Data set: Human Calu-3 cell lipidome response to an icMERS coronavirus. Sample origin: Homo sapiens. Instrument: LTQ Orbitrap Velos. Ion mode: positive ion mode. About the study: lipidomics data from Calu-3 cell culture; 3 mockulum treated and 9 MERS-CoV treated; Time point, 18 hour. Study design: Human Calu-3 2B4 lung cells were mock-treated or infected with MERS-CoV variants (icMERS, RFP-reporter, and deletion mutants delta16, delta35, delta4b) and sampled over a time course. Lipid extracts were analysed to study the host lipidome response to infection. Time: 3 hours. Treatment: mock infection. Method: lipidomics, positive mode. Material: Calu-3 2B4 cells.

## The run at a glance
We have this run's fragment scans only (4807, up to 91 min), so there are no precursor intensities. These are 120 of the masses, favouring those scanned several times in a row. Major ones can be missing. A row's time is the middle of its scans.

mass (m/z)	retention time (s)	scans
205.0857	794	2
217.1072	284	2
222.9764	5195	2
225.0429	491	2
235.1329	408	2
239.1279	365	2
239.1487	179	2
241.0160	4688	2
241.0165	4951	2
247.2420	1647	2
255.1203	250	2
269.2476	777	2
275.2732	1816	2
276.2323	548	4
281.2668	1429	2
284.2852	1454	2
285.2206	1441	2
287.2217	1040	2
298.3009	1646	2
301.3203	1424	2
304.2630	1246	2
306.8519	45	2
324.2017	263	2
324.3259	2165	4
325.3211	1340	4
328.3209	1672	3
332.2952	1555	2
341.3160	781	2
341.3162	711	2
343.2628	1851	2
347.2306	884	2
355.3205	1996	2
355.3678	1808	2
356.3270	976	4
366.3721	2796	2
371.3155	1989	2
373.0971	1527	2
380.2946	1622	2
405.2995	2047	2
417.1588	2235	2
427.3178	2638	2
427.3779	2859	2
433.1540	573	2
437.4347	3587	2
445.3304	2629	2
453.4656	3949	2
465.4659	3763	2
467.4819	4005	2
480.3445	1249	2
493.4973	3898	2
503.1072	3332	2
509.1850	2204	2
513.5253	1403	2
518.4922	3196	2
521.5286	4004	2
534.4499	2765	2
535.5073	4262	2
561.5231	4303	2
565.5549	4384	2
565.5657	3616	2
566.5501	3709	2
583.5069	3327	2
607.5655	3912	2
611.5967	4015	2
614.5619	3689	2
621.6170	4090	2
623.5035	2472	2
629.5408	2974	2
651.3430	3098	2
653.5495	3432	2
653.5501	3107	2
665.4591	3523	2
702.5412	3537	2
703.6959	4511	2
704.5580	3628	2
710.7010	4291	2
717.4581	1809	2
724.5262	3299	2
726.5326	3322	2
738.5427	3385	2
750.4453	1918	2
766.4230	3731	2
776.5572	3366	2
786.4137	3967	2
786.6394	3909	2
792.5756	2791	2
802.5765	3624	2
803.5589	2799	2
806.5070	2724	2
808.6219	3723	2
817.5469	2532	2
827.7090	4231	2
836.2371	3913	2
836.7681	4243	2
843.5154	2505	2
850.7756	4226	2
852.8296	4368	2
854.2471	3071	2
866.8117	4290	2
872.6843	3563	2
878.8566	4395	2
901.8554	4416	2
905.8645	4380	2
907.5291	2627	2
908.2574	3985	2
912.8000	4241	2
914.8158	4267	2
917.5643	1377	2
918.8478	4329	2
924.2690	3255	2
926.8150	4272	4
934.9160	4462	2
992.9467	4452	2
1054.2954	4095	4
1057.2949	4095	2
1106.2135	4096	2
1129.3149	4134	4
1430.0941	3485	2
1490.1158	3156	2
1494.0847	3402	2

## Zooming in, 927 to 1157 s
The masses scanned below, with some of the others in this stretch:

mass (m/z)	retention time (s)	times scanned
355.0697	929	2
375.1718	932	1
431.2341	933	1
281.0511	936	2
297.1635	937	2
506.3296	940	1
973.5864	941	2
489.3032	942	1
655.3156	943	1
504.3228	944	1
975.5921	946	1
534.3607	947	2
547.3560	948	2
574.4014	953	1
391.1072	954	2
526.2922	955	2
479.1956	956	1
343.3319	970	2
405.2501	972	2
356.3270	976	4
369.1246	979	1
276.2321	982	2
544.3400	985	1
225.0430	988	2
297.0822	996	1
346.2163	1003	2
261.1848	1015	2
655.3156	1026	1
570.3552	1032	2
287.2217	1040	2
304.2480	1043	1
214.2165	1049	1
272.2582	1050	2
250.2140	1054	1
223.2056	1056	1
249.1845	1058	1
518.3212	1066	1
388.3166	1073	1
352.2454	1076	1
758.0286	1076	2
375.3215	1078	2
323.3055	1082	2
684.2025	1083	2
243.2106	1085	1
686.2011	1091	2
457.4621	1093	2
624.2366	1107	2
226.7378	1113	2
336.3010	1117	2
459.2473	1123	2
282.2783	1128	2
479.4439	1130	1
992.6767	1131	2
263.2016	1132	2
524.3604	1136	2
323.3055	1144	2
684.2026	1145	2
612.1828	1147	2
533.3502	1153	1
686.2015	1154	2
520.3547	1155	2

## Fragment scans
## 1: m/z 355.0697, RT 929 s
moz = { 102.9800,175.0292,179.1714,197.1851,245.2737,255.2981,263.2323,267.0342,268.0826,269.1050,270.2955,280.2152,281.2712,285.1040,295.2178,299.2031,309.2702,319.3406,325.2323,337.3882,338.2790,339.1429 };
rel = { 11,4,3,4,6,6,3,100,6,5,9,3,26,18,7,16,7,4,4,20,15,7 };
Reads as siloxane background ion. A better scan would help confirm this. Estimated probability 0.93.

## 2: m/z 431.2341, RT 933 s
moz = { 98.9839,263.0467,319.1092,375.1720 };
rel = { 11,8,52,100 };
Losses from the precursor: C4H8 to 375.1720. Formula candidates: C25H36O4P+ 0.36. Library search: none.

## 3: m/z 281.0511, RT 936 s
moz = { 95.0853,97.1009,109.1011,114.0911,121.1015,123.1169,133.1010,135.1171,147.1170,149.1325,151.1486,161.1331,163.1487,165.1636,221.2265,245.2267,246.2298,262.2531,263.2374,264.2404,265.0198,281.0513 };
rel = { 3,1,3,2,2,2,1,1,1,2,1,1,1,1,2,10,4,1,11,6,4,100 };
Fragments with one fitting formula: 114.0911 C6H12NO+. Formula: undetermined. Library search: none.

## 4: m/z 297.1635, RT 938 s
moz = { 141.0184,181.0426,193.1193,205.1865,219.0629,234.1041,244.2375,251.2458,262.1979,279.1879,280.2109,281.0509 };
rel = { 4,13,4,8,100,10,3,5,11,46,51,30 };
The ion is C23H21+. A better scan would help confirm this. Some main peaks are unassigned, so the spectrum may be mixed.

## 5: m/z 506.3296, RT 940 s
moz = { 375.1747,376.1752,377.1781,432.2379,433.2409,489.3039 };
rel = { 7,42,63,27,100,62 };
Losses from the precursor: NH3 to 489.3039. Formula candidates: C23H49NNaO9+ 0.51. If right, neutral C23H49NO9, [M+Na]+. Assuming C23H49NNaO9+: fragment formulas: 489.3039 C23H46NaO9+, 433.2409 C19H38NaO9+, 377.1781 C15H30NaO9+. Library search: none.

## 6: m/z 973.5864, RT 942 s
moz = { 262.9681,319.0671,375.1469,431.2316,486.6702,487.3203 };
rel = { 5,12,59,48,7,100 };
Tentative composition C58H87O8P2+. A better scan would help confirm this. Estimated probability 0.82.
Fragment ions: m/z 431.2316 C18H41O7P2+

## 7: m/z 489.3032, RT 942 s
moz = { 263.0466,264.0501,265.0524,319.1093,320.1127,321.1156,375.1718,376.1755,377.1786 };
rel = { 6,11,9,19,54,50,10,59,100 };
Tentative composition C29H44O4P+. The selected precursor is its M+2 isotope peak.

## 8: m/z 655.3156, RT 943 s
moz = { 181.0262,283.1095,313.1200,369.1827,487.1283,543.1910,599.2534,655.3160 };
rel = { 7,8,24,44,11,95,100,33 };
Losses from the precursor: C4H8 to 599.2534. Formula candidates: C40H44N2NaO5+ 0.19. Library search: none.

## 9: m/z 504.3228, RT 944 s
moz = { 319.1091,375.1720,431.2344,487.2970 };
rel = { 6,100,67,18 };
Tentative composition C29H47NO4P+. Estimated probability 0.59.
Fragment ions: m/z 487.2970 C29H44O4P+ (loss of NH3); m/z 431.2344 C25H36O4P+ (loss of C4H11N); m/z 375.1720 C21H28O4P+; m/z 319.1091 C17H20O4P+
Candidates for C29H43O4P [M+NH4]+, with the chance of each: CC(C)(C)c1cc2c(c(C(C)(C)C)c1)OP(=O)(O)Oc1c(cc(C(C)(C)C)cc1C(C)(C)C)C2 0.47; not listed 0.53

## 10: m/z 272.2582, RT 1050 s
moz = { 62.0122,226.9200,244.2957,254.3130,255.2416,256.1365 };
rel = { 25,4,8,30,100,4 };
The ion is C16H34NO2+. A better scan would help confirm this. Some main peaks are unassigned, so the spectrum may be mixed.

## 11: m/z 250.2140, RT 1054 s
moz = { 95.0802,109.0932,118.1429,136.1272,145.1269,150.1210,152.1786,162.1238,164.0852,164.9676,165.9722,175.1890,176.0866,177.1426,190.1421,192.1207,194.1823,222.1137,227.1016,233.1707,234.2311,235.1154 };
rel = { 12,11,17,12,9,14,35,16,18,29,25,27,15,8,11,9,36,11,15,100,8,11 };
Tentative composition C14H29NNaO+. This ion alone may not settle the call.

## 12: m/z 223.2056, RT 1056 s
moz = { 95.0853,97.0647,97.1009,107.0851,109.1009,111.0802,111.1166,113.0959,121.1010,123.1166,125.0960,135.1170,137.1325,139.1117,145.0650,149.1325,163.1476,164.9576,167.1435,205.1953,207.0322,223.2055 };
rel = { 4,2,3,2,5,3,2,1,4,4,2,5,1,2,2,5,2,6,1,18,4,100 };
Ion C15H27O+, likely [M+H]+ of C15H26O; structure open. Estimated probability 0.81.
Fragment ions: m/z 223.2055 C15H27O+ precursor; m/z 205.1953 C15H25+ (loss of H2O); m/z 167.1435 C11H19O+ (loss of C4H8); m/z 163.1476 C12H19+ (loss of C3H8O); m/z 149.1325 C11H17+ (loss of C4H10O); m/z 139.1117 C9H15O+ (loss of C6H12); m/z 137.1325 C10H17+ (loss of C5H10O); m/z 135.1170 C10H15+ (loss of C5H12O); m/z 125.0960 C8H13O+ (loss of C7H14); m/z 123.1166 C9H15+; m/z 121.1010 C9H13+; m/z 113.0959 C7H13O+; m/z 111.1166 C8H15+; m/z 111.0802 C7H11O+; m/z 109.1009 C8H13+; m/z 107.0851 C8H11+; m/z 97.1009 C7H13+; m/z 97.0647 C6H9O+; m/z 95.0853 C7H11+

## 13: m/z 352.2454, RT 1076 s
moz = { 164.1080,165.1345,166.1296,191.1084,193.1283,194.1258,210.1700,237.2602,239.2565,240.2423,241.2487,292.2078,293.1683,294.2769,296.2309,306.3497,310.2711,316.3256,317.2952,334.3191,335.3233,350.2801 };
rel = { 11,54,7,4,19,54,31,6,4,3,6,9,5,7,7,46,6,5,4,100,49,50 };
Tentative composition C18H35NNaO4+. A better scan would help confirm this. Some main peaks are unassigned, so the spectrum may be mixed.

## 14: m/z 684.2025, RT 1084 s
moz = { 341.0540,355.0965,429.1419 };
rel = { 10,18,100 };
Reads as siloxane background ion. A better scan would help confirm this. Estimated probability 0.93.

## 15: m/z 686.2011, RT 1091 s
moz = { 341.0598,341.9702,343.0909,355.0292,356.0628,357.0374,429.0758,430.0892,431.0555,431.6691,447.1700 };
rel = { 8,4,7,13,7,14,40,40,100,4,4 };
Reads as siloxane background ion. A better scan would help confirm this. Estimated probability 0.93.

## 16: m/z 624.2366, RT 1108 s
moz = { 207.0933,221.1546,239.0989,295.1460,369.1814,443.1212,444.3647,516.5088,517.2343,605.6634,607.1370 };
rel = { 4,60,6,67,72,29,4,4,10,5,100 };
Reads as siloxane background ion. A better scan would help confirm this. Estimated probability 0.93.

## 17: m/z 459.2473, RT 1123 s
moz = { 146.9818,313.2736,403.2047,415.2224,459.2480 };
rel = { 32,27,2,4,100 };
Tentatively C=COP(=O)(O)OCC(O)COC(=O)CCCCCCCCCCCCCCC or a related isomer (C21H41O7P, [M+Na]+). Estimated probability 0.51.
Fragment ions: m/z 459.2480 C21H41NaO7P+ precursor; m/z 415.2224 C19H37NaO6P+ (loss of C2H4O); m/z 313.2736 C19H37O3+; m/z 146.9818 C2H5NaO4P+
Candidates for C21H41O7P [M+Na]+, with the chance of each: C=COP(=O)(O)OCC(O)COC(=O)CCCCCCCCCCCCCCC 0.25; CCCCCCCCCCCCCCCC(=O)OCC(O)COP1(=O)OCCO1 (in silico) 0.10; not listed 0.65

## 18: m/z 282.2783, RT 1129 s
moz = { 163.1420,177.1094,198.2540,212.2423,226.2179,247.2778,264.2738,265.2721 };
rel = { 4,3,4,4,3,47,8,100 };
The ion is C18H36NO+. A better scan would help confirm this. Some main peaks are unassigned, so the spectrum may be mixed.

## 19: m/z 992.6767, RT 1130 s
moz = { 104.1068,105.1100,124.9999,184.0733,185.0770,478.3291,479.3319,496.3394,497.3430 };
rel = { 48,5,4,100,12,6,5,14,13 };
Tentative composition C48H101N2O14P2+. The selected precursor is its M+1 isotope peak. Estimated probability 0.80.

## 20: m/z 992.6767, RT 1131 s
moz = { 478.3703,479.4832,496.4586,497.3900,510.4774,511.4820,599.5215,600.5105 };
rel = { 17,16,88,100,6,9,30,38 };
The ion is C48H101N2O14P2+. The selected precursor is its M+1 isotope peak. Estimated probability 0.91.

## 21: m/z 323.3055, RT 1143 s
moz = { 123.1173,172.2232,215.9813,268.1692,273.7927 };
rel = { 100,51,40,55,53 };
Tentative composition C20H39N2O+.

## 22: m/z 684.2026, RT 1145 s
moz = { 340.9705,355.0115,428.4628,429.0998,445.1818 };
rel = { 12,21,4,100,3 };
Reads as siloxane background ion. A better scan would help confirm this. Estimated probability 0.93.

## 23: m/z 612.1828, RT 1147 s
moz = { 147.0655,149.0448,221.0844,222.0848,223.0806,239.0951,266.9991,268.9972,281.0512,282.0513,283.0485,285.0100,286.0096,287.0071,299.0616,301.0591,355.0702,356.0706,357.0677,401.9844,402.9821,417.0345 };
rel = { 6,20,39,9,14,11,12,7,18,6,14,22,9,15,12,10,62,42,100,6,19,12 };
Fragments with one fitting formula: 149.0448 C5H9O5+, 147.0655 C6H11O4+. Formula: undetermined. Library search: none.

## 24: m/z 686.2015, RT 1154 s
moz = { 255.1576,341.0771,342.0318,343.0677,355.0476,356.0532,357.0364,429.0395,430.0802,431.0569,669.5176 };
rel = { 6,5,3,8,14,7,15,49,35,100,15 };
Reads as siloxane background ion. A better scan would help confirm this. Estimated probability 0.93.

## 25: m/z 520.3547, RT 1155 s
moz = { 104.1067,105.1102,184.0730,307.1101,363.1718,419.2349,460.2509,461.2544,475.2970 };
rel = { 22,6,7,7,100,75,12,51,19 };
Tentative composition C30H51NO4P+. Estimated probability 0.75.
Fragment ions: m/z 475.2970 C28H44O4P+ (loss of C2H7N); m/z 419.2349 C24H36O4P+; m/z 363.1718 C20H28O4P+; m/z 307.1101 C16H20O4P+; m/z 184.0730 C5H15NO4P+

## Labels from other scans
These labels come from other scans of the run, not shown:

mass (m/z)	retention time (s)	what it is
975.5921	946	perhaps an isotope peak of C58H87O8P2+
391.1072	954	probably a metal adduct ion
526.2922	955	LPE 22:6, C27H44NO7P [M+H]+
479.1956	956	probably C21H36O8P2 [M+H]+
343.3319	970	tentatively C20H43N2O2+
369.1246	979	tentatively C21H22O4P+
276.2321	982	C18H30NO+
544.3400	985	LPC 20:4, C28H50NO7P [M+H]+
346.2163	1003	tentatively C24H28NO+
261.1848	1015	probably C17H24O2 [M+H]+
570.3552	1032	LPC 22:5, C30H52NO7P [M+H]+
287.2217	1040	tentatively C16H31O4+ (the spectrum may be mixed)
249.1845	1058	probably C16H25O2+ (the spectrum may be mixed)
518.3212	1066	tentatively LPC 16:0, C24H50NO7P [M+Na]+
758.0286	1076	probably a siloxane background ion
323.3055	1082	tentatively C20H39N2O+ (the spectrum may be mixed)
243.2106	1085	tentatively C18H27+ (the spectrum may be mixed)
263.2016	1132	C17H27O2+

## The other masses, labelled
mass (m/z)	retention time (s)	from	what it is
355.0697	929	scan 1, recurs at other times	probably a siloxane background ion (perhaps background, or a peak's tail)
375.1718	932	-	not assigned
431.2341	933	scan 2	not assigned
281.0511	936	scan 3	not assigned
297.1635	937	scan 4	probably C23H21+ (the spectrum may be mixed)
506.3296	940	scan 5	not assigned
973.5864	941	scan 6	tentatively C58H87O8P2+
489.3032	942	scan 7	perhaps an isotope peak of C29H44O4P+
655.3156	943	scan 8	not assigned
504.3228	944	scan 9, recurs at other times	tentatively C29H47NO4P+ (perhaps background, or a peak's tail)
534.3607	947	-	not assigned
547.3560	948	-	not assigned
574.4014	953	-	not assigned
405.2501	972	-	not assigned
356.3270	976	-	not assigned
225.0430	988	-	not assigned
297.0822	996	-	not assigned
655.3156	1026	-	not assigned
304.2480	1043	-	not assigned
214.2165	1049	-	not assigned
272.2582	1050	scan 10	probably C16H34NO2+ (the spectrum may be mixed)
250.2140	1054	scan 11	tentatively C14H29NNaO+
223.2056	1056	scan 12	probably C15H26O [M+H]+
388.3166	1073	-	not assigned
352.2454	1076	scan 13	tentatively C18H35NNaO4+ (the spectrum may be mixed)
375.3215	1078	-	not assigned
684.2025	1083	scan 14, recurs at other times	probably a siloxane background ion (perhaps background, or a peak's tail)
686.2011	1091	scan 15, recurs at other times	probably a siloxane background ion (perhaps background, or a peak's tail)
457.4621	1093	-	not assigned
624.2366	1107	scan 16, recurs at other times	probably a siloxane background ion (perhaps background, or a peak's tail)
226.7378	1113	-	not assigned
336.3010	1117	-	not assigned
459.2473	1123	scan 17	tentatively C=COP(=O)(O)OCC(O)COC(=O)CCCCCCCCCCCCCCC or an isomer, C21H41O7P [M+Na]+
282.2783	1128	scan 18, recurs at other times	probably C18H36NO+ (the spectrum may be mixed) (perhaps background, or a peak's tail)
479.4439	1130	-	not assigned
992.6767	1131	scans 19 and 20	perhaps an isotope peak of C48H101N2O14P2+
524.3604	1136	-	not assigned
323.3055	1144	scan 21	tentatively C20H39N2O+
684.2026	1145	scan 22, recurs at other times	probably a siloxane background ion (perhaps background, or a peak's tail)
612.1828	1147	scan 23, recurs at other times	not assigned (perhaps background, or a peak's tail)
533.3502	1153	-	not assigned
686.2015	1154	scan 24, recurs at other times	probably a siloxane background ion (perhaps background, or a peak's tail)
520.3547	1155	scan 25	tentatively C30H51NO4P+